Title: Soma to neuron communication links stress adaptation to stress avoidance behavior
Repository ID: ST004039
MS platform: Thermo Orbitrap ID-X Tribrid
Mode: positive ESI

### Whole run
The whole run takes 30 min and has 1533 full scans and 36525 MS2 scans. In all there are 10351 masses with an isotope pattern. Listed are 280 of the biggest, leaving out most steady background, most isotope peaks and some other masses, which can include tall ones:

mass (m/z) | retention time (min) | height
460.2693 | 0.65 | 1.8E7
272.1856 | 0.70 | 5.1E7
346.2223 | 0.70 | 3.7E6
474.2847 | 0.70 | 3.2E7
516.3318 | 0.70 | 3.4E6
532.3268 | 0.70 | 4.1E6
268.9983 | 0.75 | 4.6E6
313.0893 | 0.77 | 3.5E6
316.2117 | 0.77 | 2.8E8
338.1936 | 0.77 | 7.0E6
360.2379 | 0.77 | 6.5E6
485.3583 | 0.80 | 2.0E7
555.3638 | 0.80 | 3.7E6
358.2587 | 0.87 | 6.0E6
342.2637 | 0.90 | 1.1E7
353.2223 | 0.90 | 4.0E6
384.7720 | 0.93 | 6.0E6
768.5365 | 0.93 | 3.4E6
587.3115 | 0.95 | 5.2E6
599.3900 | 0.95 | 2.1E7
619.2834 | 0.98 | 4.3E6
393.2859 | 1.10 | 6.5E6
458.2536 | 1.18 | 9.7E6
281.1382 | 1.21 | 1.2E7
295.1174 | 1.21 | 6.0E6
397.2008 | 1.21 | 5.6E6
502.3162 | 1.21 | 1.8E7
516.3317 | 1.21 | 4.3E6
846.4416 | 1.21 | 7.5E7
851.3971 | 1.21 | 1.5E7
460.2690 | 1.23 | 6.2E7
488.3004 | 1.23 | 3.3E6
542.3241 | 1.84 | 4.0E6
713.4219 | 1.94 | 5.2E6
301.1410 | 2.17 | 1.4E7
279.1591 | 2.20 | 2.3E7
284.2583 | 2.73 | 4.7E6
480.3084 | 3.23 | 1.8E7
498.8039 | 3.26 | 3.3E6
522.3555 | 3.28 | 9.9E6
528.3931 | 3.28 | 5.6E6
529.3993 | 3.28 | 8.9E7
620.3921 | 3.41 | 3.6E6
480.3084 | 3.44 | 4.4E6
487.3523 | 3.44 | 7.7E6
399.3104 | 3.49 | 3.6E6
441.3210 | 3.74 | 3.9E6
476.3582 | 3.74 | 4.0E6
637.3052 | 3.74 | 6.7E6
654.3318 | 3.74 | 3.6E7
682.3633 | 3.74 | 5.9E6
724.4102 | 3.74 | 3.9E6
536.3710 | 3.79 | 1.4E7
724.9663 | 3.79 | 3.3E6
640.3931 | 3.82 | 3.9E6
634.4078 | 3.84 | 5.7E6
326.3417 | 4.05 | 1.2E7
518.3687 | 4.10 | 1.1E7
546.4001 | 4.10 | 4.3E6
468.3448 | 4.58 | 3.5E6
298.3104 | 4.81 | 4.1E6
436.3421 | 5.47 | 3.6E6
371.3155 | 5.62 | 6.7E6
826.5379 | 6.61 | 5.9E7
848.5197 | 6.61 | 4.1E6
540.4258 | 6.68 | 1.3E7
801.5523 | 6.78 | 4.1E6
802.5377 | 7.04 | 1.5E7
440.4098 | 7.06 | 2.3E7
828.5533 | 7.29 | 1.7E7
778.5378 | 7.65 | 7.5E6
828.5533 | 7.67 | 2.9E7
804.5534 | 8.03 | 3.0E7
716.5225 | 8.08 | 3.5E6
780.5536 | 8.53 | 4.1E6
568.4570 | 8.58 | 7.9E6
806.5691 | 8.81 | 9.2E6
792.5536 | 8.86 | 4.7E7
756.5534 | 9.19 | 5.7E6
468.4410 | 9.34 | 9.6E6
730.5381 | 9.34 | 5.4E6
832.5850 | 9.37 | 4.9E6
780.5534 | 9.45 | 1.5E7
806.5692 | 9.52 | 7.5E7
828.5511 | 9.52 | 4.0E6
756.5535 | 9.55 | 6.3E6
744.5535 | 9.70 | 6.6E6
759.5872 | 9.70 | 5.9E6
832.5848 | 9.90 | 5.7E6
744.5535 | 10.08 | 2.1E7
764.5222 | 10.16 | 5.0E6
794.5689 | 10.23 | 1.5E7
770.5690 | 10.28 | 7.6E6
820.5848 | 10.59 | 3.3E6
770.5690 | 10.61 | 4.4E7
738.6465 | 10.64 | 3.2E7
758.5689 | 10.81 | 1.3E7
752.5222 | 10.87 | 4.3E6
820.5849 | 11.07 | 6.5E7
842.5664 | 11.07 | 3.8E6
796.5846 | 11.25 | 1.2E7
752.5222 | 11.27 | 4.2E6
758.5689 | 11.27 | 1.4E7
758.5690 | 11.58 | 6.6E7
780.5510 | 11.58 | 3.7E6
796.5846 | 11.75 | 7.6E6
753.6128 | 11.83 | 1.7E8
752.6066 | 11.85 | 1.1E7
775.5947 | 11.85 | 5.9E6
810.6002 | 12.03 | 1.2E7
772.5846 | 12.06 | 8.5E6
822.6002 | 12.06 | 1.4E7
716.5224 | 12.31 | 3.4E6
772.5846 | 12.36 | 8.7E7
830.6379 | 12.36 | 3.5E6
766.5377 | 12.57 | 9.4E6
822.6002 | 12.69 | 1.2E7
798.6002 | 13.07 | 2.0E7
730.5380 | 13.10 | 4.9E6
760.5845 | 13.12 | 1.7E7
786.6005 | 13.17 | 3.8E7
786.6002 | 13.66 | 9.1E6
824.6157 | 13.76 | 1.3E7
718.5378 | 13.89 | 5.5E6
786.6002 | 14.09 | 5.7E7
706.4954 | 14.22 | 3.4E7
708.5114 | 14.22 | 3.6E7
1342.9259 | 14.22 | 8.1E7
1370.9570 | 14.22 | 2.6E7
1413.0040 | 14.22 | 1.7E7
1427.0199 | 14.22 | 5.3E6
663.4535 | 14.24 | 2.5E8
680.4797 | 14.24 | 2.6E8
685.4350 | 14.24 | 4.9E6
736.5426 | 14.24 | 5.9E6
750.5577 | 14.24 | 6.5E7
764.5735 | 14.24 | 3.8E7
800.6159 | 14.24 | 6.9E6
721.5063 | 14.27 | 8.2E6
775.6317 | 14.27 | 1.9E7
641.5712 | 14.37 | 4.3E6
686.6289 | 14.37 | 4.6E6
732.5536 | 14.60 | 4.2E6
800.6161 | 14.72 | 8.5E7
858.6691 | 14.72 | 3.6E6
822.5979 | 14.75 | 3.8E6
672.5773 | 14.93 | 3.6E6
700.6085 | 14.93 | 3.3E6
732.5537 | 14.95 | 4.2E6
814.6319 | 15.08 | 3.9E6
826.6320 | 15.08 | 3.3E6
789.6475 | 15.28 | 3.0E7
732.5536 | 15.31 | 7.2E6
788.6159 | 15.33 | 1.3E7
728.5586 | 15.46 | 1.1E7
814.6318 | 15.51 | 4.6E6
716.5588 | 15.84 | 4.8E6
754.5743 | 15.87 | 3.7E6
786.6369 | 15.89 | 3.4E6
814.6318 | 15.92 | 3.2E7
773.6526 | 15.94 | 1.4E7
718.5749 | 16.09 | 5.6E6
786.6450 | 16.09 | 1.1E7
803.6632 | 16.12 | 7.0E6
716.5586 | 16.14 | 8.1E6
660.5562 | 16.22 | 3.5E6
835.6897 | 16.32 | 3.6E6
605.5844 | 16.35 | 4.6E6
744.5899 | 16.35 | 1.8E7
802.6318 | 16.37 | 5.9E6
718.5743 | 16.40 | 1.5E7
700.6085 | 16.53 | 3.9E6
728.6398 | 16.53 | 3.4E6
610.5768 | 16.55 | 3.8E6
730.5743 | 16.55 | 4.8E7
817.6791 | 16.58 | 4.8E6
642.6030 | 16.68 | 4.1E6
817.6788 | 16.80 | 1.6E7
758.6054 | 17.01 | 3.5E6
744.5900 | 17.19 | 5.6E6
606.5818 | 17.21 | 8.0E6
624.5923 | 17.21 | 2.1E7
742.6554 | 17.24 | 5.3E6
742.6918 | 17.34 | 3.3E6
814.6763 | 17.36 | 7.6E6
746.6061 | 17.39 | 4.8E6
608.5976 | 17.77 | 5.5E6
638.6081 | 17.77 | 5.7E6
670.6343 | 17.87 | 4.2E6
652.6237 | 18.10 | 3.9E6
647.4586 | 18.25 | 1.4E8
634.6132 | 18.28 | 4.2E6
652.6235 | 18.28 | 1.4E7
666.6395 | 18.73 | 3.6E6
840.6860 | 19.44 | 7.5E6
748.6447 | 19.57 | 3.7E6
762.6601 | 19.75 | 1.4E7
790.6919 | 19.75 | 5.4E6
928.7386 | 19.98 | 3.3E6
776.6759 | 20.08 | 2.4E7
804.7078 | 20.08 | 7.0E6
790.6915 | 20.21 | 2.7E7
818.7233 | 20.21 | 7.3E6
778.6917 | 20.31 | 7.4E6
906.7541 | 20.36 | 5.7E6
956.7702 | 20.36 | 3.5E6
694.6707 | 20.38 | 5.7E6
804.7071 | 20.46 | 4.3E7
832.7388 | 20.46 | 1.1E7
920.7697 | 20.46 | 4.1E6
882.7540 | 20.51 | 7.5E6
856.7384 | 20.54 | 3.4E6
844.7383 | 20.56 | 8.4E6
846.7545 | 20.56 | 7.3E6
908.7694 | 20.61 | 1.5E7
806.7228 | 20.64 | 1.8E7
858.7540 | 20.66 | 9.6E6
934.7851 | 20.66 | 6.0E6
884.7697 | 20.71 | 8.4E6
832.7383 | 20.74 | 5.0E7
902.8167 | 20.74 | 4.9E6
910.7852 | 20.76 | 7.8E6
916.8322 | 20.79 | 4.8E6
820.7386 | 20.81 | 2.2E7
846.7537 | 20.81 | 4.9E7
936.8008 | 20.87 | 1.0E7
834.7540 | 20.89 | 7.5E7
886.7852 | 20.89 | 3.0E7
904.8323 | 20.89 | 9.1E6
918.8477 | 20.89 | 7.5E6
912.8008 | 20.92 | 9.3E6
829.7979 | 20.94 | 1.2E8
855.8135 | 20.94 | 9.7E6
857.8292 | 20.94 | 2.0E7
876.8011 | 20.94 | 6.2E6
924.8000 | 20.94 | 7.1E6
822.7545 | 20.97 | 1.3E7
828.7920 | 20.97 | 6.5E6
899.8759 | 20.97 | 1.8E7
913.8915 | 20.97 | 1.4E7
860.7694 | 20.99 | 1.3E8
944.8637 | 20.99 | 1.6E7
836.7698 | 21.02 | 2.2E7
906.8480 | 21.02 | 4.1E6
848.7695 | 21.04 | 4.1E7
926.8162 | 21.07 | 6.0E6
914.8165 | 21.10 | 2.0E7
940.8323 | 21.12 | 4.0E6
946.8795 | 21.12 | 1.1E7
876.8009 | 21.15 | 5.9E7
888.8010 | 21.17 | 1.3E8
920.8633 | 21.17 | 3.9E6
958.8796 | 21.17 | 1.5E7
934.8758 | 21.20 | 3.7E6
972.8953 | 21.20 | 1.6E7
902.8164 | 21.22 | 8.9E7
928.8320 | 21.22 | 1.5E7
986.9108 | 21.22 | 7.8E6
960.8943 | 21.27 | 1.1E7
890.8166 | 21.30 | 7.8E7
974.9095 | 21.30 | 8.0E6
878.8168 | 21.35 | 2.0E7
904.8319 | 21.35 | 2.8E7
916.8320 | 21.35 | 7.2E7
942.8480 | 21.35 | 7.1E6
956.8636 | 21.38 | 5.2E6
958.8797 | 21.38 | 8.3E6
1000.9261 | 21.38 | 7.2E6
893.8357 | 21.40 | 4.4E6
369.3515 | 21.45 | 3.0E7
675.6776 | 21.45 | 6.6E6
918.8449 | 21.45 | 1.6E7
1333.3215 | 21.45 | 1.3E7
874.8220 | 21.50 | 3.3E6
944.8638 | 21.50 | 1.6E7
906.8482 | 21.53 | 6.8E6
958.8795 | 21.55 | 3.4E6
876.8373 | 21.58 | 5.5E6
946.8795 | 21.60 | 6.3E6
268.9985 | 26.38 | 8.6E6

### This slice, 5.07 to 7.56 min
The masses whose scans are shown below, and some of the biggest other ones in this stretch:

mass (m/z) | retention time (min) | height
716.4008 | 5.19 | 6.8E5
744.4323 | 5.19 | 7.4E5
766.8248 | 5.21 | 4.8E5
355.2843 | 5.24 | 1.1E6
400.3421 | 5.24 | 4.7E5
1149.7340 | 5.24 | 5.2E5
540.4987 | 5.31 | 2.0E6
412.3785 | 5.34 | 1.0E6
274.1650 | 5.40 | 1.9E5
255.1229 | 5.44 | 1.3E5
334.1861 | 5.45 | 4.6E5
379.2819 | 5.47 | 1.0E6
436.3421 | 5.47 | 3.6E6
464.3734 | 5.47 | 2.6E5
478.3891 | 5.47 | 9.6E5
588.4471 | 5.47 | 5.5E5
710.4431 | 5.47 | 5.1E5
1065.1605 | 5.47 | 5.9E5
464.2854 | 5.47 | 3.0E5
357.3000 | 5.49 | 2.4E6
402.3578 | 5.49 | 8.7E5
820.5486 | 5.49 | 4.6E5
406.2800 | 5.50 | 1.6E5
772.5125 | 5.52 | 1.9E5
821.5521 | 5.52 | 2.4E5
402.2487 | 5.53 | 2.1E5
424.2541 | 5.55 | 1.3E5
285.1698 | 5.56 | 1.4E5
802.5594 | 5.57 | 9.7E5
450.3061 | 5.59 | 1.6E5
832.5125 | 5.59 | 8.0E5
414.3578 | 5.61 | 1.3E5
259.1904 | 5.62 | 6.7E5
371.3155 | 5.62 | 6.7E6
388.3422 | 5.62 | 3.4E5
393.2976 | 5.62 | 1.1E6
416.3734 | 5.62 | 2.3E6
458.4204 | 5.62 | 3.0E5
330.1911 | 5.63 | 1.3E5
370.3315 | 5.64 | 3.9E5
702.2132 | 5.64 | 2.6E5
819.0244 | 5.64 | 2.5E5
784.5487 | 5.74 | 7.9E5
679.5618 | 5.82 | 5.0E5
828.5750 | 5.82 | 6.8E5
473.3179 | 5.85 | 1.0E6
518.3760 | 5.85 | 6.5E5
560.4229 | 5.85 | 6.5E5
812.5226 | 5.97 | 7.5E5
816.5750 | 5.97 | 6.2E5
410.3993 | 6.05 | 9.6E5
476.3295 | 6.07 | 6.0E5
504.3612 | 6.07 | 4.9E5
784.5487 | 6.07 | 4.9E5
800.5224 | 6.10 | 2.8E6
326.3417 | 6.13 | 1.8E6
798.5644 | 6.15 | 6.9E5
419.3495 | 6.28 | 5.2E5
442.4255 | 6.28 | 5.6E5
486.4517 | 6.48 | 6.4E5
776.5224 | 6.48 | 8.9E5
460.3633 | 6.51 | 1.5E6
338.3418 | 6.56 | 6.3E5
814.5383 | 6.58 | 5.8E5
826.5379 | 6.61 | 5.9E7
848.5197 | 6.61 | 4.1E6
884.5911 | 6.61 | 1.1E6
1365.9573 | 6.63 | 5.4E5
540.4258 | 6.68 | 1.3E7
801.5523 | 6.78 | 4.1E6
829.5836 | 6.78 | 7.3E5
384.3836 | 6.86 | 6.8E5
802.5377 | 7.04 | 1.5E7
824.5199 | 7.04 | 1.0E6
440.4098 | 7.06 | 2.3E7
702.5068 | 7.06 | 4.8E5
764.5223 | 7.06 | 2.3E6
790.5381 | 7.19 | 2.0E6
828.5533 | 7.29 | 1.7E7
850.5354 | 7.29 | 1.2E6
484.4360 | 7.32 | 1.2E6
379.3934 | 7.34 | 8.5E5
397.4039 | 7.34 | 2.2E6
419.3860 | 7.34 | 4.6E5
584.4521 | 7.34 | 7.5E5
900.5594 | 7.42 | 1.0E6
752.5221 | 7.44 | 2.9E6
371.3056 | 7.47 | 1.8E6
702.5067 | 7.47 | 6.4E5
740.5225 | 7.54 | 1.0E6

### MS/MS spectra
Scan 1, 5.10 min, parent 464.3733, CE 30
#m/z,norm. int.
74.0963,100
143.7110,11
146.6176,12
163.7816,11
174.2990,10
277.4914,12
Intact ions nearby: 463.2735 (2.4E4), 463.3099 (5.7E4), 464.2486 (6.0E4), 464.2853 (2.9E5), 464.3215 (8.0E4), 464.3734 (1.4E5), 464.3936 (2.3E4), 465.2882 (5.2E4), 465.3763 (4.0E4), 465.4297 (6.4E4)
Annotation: Ion formula C28H50NO4+; adduct and structure open. This scan alone may not settle the call. Estimated probability 0.96. The spectrum may be mixed.

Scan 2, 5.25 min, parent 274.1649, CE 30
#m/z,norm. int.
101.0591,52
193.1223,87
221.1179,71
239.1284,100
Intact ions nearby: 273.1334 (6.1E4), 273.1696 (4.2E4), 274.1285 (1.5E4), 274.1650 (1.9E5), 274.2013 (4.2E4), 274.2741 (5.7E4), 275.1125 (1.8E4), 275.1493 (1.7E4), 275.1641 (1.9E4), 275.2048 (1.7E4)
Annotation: Fragments: 239.1284 C13H19O4+, 221.1179 C13H17O3+, 193.1223 C12H17O2+, 101.0591 C5H9O2+. Ion formula C13H24NO5+; adduct and structure open. Estimated probability 0.97.

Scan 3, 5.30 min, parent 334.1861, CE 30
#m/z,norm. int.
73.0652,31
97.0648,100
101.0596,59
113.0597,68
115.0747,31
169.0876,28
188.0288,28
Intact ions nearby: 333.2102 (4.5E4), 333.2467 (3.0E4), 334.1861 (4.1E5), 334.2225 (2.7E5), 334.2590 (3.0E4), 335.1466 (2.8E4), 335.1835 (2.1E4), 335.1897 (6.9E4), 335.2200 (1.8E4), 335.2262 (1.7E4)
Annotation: Ion formula C15H28NO7+; adduct and structure open. Estimated probability 0.97.

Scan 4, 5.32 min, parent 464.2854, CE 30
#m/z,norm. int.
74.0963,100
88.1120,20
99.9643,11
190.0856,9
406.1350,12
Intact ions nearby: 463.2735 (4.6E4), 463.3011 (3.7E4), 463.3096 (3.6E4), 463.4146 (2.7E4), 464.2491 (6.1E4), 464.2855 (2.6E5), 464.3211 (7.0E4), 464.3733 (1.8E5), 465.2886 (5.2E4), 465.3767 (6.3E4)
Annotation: Ion formula C22H42NO9+; adduct and structure open. This ion alone may not settle the call. Estimated probability 0.91.

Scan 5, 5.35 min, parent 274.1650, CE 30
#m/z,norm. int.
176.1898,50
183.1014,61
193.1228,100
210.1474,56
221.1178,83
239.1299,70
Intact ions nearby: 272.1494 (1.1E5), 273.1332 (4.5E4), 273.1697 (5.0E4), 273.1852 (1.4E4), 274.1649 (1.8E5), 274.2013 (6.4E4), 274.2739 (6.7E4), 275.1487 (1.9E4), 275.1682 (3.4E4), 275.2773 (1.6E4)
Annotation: C13H24NO5+; most likely C13H20O5 as [M+NH4]+. No structure assigned. Estimated probability 0.94.

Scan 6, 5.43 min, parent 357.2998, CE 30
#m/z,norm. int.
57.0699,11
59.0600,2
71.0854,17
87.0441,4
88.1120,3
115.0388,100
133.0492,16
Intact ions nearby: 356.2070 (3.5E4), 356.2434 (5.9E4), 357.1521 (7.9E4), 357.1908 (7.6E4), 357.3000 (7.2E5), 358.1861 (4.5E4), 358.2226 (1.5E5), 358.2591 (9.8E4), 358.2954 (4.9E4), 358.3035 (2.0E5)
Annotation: C21H41O4+; most likely C21H40O4 as [M+H]+. No structure assigned. Estimated probability 0.99. Class: Fatty Acyls.
Structure candidates for C21H40O4 [M+H]+, most likely first: bis(2-ethylhexyl) pentanedioate, CCCCC(CC)COC(=O)CCCC(=O)OCC(CC)CCCC, p=14% | bis(2-ethylhexyl) 2-methylbutanedioate, CCCCC(CC)COC(=O)CC(C)C(=O)OCC(CC)CCCC, p=3% | other, p=83%

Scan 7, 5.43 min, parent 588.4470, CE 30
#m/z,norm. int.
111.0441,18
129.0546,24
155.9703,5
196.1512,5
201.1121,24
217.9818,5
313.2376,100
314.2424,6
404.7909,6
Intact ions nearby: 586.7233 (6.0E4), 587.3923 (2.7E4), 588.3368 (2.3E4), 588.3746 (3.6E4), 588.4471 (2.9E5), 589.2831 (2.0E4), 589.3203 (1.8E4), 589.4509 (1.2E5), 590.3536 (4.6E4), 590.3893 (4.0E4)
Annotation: Fragments: 313.2376 C18H33O4+, 201.1121 C10H17O4+, 129.0546 C6H9O3+, 111.0441 C6H7O2+. C32H62NO8+; most likely C32H58O8 as [M+NH4]+. No structure assigned. Estimated probability 0.95.

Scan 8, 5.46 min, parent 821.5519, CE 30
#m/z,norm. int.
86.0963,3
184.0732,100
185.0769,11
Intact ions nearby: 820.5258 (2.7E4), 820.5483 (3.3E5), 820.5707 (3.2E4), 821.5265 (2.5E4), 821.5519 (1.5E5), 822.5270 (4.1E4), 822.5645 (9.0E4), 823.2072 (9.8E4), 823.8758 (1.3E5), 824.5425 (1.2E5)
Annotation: Probably PC 38:7;O, C46H78NO9P, as [M+H]+. The selected precursor is its M+1 isotope peak. Estimated probability 0.82.

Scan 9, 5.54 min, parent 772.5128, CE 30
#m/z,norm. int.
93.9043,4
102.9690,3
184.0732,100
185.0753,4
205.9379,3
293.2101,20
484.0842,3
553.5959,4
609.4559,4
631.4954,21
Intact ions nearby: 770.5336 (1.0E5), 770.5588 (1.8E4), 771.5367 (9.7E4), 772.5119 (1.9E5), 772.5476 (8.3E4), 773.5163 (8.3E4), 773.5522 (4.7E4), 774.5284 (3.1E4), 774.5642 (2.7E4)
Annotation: Ion formula C41H75NO10P+; adduct and structure open. Estimated probability 0.99.

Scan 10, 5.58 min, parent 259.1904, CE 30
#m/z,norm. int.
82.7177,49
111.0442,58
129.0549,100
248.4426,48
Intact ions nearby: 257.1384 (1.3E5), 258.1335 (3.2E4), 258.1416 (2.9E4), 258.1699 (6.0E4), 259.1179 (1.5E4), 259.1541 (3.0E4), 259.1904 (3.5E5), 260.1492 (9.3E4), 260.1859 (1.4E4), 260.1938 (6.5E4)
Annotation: Ion formula C14H27O4+; adduct and structure open. Estimated probability 0.99.
Structure candidates for C14H26O4 [M+H]+, most likely first: dibutyladipate, CCCCOC(=O)CCCCC(=O)OCCCC, p=13% | Diisobutyl adipate, CC(C)COC(=O)CCCCC(=O)OCC(C)C, p=10% | other, p=77%

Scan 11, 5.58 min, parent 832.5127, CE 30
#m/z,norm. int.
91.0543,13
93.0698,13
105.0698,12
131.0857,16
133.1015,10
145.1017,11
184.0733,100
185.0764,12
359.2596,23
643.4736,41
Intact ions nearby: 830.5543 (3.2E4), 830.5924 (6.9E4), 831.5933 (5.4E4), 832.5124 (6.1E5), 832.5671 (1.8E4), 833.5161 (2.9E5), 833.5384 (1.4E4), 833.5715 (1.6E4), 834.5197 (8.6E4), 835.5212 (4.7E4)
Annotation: Tentative composition C46H75NO10P+. Estimated probability 0.79.

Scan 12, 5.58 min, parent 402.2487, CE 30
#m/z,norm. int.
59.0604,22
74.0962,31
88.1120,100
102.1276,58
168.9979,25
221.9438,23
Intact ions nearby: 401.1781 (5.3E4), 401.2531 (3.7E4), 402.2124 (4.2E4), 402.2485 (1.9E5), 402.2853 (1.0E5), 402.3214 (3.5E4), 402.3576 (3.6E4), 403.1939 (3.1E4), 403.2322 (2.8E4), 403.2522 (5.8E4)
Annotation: Tentative composition C20H36NO7+. This scan alone may not settle the call. Estimated probability 0.71. The spectrum may be mixed.

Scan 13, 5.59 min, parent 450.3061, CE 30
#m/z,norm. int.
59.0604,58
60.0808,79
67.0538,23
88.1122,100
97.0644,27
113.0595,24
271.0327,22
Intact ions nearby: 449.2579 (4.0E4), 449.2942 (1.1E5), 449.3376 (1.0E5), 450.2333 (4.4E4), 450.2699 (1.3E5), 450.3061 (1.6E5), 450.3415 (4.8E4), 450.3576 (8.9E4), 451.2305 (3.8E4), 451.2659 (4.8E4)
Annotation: Tentative composition C22H44NO8+. This ion alone may not settle the call. Estimated probability 0.54. The spectrum may be mixed.

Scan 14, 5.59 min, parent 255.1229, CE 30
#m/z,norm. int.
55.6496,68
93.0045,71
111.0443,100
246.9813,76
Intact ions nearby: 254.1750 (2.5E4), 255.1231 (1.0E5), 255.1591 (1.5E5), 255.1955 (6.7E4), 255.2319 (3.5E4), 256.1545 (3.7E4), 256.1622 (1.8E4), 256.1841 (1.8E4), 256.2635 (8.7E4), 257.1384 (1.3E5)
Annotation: Tentative composition C13H19O5+. This scan alone may not settle the call. Much of the strong signal is not assigned to this ion. The spectrum may be mixed.

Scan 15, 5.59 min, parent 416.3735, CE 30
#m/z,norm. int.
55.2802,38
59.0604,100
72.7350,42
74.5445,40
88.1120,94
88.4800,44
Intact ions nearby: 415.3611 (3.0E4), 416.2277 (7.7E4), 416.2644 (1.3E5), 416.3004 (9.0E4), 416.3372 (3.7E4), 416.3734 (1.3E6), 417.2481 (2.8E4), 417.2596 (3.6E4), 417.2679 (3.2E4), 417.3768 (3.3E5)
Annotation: Tentative composition C24H50NO4+. Much of the strong signal is not assigned to this ion.

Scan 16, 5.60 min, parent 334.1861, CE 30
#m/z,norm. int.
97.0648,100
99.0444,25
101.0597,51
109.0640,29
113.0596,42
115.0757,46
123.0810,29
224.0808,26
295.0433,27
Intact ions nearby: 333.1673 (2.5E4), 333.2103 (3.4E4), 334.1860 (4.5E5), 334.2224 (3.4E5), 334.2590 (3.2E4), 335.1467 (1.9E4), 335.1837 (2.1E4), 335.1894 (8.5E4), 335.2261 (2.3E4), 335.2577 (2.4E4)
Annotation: Fragments: 115.0757 C6H11O2+, 101.0597 C5H9O2+, 97.0648 C6H9O+. C15H28NO7+; most likely C15H24O7 as [M+NH4]+. No structure assigned. Estimated probability 0.78.

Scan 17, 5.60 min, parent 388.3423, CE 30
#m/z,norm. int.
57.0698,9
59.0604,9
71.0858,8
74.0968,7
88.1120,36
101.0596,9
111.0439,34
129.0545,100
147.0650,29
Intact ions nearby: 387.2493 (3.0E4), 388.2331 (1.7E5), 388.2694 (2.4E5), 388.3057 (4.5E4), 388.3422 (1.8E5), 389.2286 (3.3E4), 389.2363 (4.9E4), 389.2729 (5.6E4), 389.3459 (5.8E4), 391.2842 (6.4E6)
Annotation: Assigned ions: 147.0650 C6H11O4+, 129.0545 C6H9O3+, 111.0439 C6H7O2+, 101.0596 C5H9O2+. Ion formula C22H46NO4+; adduct and structure open. Estimated probability 1.00.

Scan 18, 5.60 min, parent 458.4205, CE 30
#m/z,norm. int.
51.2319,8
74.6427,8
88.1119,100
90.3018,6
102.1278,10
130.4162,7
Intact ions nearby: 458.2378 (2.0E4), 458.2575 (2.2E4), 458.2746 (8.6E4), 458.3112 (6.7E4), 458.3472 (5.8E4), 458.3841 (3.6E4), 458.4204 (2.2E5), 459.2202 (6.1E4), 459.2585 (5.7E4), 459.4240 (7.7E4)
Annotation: Tentative composition C27H56NO4+. Estimated probability 0.54. The spectrum may be mixed.

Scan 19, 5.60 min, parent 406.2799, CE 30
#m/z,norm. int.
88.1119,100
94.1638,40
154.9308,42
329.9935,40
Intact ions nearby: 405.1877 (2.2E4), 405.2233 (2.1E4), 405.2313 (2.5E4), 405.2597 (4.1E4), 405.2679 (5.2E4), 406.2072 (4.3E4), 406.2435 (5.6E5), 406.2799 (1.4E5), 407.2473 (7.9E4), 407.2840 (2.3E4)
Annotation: Tentative composition C20H40NO7+. This ion alone may not settle the call. Much of the strong signal is not assigned to this ion. The spectrum may be mixed.

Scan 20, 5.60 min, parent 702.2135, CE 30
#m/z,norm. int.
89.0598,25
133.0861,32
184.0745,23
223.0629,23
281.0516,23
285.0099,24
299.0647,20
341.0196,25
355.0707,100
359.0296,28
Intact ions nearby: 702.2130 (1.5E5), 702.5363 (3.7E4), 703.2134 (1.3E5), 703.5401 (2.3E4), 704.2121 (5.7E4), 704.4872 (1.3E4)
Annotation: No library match. No confident formula. Low-mass fragments fit 133.0861 C6H13O3+, 89.0598 C4H9O2+.

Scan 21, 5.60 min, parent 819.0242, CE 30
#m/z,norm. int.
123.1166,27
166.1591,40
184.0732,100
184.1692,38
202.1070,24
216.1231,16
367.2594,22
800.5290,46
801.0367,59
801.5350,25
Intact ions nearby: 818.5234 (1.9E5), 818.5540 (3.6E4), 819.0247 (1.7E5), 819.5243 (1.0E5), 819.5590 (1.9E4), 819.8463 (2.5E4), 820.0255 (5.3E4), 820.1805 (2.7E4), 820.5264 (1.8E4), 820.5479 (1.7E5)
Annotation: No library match. No confident formula. Low-mass fragments fit 166.1591 C11H20N+, 123.1166 C9H15+. The spectrum may be mixed.

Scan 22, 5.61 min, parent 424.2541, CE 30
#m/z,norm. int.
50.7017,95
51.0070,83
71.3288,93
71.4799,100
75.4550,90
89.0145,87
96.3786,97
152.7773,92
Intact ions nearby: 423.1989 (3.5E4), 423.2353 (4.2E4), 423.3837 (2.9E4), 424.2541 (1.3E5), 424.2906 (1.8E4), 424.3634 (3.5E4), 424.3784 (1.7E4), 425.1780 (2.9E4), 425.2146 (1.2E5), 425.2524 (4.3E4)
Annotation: Tentative composition C19H38NO9+. This ion alone may not settle the call. Much of the strong signal is not assigned to this ion.

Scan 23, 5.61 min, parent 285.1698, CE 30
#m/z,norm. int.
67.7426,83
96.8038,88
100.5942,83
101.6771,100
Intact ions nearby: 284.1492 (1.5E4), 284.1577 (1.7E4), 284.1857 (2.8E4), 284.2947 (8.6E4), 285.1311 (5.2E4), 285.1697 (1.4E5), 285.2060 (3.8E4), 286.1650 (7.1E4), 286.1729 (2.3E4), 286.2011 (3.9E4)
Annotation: Tentative composition C15H25O5+. This ion alone may not settle the call. Much of the strong signal is not assigned to this ion.

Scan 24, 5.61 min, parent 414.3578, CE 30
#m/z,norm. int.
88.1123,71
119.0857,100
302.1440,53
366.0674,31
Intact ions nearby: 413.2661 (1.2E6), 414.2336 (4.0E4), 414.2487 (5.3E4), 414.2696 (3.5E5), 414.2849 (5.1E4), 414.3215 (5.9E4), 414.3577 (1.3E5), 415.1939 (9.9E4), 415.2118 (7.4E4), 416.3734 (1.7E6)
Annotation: Ion formula C24H48NO4+; adduct and structure open. Estimated probability 0.91.

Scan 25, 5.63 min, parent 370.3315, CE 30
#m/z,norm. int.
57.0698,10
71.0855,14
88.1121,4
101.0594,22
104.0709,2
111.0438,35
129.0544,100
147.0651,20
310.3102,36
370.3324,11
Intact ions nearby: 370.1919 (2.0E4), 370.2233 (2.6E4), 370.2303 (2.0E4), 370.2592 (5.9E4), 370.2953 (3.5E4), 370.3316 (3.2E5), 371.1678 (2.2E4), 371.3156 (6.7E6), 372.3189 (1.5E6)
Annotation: Fragment formulas: 310.3102 C20H40NO+, 129.0544 C6H9O3+, 111.0438 C6H7O2+, 101.0594 C5H9O2+. Ion formula C22H44NO3+; adduct and structure open. Estimated probability 0.97.

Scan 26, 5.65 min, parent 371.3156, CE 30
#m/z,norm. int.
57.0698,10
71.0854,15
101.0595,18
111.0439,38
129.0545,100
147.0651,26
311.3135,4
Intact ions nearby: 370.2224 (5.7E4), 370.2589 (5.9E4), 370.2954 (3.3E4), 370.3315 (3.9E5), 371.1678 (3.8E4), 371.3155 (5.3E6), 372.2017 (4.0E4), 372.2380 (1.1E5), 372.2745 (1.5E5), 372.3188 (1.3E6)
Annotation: Elutes with scan 17, and the two masses fit one molecule, C22H42O4, as [M+NH4]+ there and [M+H]+ here. C22H42O4, seen as [M+H]+. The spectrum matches Di(2-ethylhexyl) adipate, CCCCC(CC)COC(=O)CCCCC(=O)OCC(CC)CCCC (MSI level 2).

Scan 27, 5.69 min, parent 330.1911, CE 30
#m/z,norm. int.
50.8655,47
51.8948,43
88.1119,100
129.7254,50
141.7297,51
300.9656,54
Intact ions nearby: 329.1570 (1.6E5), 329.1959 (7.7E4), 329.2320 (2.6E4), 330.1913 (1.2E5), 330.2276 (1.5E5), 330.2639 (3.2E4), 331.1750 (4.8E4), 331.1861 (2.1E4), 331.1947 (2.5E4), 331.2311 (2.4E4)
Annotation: Tentative composition C16H28NO6+. This scan alone may not settle the call. Much of the strong signal is not assigned to this ion. The spectrum may be mixed.

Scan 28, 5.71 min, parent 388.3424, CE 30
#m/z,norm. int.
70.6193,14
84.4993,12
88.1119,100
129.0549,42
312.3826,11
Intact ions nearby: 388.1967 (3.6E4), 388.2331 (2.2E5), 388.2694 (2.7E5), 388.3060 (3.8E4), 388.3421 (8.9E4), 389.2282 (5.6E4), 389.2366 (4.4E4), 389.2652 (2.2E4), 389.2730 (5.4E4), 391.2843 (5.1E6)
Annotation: Comes out with scan 26, and the two masses fit one molecule, C22H42O4, as [M+H]+ there and [M+NH4]+ here. The ion is then C22H46NO4+.

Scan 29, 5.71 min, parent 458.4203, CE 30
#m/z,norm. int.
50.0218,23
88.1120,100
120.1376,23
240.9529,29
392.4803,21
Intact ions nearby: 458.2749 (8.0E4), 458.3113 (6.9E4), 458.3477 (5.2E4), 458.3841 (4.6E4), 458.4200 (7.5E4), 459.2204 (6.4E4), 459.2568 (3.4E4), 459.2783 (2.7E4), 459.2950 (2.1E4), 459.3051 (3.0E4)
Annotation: Tentative composition C27H56NO4+. This scan alone may not settle the call. Estimated probability 0.71. The spectrum may be mixed.

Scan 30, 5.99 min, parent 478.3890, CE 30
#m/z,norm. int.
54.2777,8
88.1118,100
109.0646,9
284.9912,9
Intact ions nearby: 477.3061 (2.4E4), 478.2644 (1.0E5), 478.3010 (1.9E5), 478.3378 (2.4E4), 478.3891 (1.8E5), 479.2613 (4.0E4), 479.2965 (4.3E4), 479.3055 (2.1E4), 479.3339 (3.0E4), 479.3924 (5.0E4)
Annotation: Fragments: 109.0646 C7H9O+, 88.1118 C5H14N+. Ion formula C29H52NO4+; adduct and structure open. Estimated probability 0.90. The spectrum may be mixed.

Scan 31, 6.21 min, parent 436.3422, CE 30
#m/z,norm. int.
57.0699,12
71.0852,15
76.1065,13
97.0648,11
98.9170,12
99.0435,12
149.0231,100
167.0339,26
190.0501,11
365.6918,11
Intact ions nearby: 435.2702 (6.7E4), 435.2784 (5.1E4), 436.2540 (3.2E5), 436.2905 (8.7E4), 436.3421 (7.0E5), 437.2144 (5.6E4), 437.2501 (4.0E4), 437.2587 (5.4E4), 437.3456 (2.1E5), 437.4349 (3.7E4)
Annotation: Assigned product ions: 167.0339 C8H7O4+, 149.0231 C8H5O3+, 99.0435 C5H7O2+, 71.0852 C5H11+. C26H46NO4+; most likely C26H42O4 as [M+NH4]+. No structure assigned. Estimated probability 0.92.

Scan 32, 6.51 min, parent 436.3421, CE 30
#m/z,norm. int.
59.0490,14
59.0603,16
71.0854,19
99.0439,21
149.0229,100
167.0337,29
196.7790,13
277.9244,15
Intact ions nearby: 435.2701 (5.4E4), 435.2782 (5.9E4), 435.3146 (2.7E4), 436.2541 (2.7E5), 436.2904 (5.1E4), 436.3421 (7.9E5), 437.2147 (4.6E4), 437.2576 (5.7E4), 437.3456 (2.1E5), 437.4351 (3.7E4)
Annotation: C26H46NO4+; most likely C26H42O4 as [M+NH4]+. No structure assigned. Estimated probability 0.93. Class: Benzene and substituted derivatives.

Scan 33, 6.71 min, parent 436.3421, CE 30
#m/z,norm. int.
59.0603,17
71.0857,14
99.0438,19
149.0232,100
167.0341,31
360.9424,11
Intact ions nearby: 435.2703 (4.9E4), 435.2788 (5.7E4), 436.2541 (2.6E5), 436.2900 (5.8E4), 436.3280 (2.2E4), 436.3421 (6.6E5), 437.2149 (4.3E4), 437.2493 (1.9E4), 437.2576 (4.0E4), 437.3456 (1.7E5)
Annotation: C26H46NO4+; most likely C26H42O4 as [M+NH4]+. No structure assigned. Estimated probability 0.94.

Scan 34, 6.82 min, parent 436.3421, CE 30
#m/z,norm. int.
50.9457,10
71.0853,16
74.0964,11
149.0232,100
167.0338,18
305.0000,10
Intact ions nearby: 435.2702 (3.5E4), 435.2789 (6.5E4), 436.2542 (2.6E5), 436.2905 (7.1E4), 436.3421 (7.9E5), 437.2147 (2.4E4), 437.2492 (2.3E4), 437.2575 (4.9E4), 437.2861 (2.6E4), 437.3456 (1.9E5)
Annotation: C26H46NO4+; most likely C26H42O4 as [M+NH4]+. No structure assigned. Estimated probability 0.94.

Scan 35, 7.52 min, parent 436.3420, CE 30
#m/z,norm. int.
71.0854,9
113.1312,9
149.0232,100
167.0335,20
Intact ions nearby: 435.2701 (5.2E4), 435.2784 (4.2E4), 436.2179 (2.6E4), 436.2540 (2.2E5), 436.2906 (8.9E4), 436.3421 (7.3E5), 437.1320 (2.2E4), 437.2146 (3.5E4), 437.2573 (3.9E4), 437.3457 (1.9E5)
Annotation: C26H46NO4+; most likely C26H42O4 as [M+NH4]+. No structure assigned. Estimated probability 0.93. Class: Benzene and substituted derivatives.
Structure candidates for C26H42O4 [M+NH4]+, most likely first: Dinonyl phthalate, CCCCCCCCCOC(=O)c1ccccc1C(=O)OCCCCCCCCC, p=11% | Octyl decyl phthalate, CCCCCCCCCCOC(=O)c1ccccc1C(=O)OCCCCCCCC, p=5% | 1-O-heptyl 2-O-undecyl benzene-1,2-dicarboxylate, CCCCCCCCCCCOC(=O)c1ccccc1C(=O)OCCCCCCC, p=4% | bis(2-ethylheptyl) benzene-1,2-dicarboxylate, CCCCCC(CC)COC(=O)c1ccccc1C(=O)OCC(CC)CCCCC, p=3% | other, p=77%

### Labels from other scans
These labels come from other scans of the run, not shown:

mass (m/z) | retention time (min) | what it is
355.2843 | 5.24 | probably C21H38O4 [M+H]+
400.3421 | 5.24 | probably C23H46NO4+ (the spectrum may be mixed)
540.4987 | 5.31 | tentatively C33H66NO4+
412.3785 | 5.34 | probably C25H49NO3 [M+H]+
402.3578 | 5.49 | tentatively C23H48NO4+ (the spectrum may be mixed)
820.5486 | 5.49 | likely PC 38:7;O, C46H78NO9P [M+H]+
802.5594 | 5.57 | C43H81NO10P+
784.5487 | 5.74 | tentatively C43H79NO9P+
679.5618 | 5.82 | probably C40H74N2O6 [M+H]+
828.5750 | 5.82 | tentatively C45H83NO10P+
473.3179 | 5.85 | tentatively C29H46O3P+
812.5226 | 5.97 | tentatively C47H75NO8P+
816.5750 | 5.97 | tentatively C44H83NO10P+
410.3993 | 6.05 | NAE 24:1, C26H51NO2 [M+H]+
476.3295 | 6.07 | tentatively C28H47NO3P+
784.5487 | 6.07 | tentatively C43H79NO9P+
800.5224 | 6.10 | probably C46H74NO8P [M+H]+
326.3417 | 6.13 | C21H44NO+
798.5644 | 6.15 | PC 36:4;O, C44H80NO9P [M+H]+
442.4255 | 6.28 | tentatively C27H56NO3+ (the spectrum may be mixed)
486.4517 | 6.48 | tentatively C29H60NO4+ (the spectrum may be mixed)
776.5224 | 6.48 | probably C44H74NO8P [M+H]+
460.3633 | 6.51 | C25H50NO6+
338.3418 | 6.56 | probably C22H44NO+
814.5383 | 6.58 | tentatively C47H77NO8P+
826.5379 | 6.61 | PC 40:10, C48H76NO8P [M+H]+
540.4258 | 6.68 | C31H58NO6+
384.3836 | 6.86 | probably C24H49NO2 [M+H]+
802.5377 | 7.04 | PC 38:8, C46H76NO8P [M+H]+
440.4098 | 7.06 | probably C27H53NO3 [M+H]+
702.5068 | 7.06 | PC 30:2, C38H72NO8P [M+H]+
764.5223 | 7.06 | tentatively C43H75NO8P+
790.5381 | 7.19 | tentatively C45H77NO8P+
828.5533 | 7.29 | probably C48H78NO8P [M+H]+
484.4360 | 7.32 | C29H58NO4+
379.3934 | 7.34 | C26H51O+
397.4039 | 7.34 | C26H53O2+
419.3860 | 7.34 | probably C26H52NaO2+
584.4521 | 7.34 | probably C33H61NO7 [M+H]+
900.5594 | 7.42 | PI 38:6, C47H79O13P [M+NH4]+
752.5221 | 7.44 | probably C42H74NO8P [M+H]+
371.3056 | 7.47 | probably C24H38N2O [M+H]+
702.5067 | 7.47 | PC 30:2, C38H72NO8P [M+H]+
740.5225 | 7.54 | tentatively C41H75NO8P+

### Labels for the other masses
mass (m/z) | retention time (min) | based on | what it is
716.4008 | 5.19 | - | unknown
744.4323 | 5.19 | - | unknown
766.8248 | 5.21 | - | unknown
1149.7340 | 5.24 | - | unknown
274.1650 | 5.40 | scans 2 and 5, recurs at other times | probably C13H20O5 [M+NH4]+ (perhaps background, or a peak's tail)
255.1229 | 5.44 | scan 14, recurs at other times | tentatively C13H19O5+ (the spectrum may be mixed) (perhaps background, or a peak's tail)
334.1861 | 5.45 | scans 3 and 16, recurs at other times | probably C15H24O7 [M+NH4]+ (perhaps background, or a peak's tail)
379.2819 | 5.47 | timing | probably [M+Na]+ of the molecule that gives 357.3000 (C21H40O4)
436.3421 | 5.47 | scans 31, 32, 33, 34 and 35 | probably C26H42O4 [M+NH4]+
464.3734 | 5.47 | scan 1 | probably C28H50NO4+ (the spectrum may be mixed)
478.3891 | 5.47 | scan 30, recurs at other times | C29H52NO4+ (the spectrum may be mixed) (perhaps background, or a peak's tail)
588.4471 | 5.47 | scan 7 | probably C32H58O8 [M+NH4]+
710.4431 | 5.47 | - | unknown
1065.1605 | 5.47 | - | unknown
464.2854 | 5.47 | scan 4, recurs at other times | probably C22H42NO9+ (perhaps background, or a peak's tail)
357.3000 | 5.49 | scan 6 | probably C21H40O4 [M+H]+
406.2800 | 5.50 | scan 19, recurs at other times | tentatively C20H40NO7+ (the spectrum may be mixed) (perhaps background, or a peak's tail)
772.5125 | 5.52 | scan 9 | C41H75NO10P+
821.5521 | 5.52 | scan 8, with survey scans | probably an isotope peak of 820.5486
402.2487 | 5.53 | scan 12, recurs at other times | tentatively C20H36NO7+ (the spectrum may be mixed) (perhaps background, or a peak's tail)
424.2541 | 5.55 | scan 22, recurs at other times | tentatively C19H38NO9+ (the spectrum may be mixed) (perhaps background, or a peak's tail)
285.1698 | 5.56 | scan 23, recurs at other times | tentatively C15H25O5+ (the spectrum may be mixed) (perhaps background, or a peak's tail)
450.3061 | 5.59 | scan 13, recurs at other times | tentatively C22H44NO8+ (the spectrum may be mixed) (perhaps background, or a peak's tail)
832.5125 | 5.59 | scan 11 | tentatively C46H75NO10P+
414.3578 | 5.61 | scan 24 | C24H48NO4+
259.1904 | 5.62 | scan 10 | C14H27O4+
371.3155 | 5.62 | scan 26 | putatively Di(2-ethylhexyl) adipate, C22H42O4 [M+H]+, usually a lab contaminant
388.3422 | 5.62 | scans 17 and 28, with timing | probably [M+NH4]+ of the molecule that gives 371.3155 (putatively Di(2-ethylhexyl) adipate), usually a lab contaminant
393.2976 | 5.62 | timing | probably [M+Na]+ of the molecule that gives 371.3155 (putatively Di(2-ethylhexyl) adipate), usually a lab contaminant
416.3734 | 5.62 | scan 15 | tentatively C24H50NO4+ (the spectrum may be mixed)
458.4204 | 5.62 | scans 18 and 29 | tentatively C27H56NO4+ (the spectrum may be mixed)
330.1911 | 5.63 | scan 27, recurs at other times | tentatively C16H28NO6+ (the spectrum may be mixed) (perhaps background, or a peak's tail)
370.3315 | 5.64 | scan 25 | C22H44NO3+
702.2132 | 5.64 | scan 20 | unknown
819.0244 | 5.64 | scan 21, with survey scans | probably an isotope peak of 818.5225
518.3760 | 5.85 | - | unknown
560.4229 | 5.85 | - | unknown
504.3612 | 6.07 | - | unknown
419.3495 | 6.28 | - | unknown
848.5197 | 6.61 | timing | probably [M+Na]+ of the molecule that gives 826.5379 (PC 40:10)
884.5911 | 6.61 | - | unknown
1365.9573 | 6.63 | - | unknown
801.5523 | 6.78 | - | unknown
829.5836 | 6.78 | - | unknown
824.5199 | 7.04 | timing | probably [M+Na]+ of the molecule that gives 802.5377 (PC 38:8)
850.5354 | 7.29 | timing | probably [M+Na]+ of the molecule that gives 828.5533 (C48H78NO8P)

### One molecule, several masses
- At 5.49 min, 2 masses probably come from one molecule, C21H40O4: 357.3000 [M+H]+ and 379.2819 [M+Na]+.
- At 5.62 min, 3 masses probably come from one molecule, putatively Di(2-ethylhexyl) adipate (C22H42O4), usually a lab contaminant: 371.3155 [M+H]+, 393.2976 [M+Na]+ and 388.3422 [M+NH4]+.
- At 6.61 min, 2 masses probably come from one molecule, PC 40:10 (C48H76NO8P): 826.5379 [M+H]+ and 848.5197 [M+Na]+.
- At 7.04 min, 2 masses probably come from one molecule, PC 38:8 (C46H76NO8P): 802.5377 [M+H]+ and 824.5199 [M+Na]+.
- At 7.29 min, 2 masses probably come from one molecule, C48H78NO8P: 828.5533 [M+H]+ and 850.5354 [M+Na]+.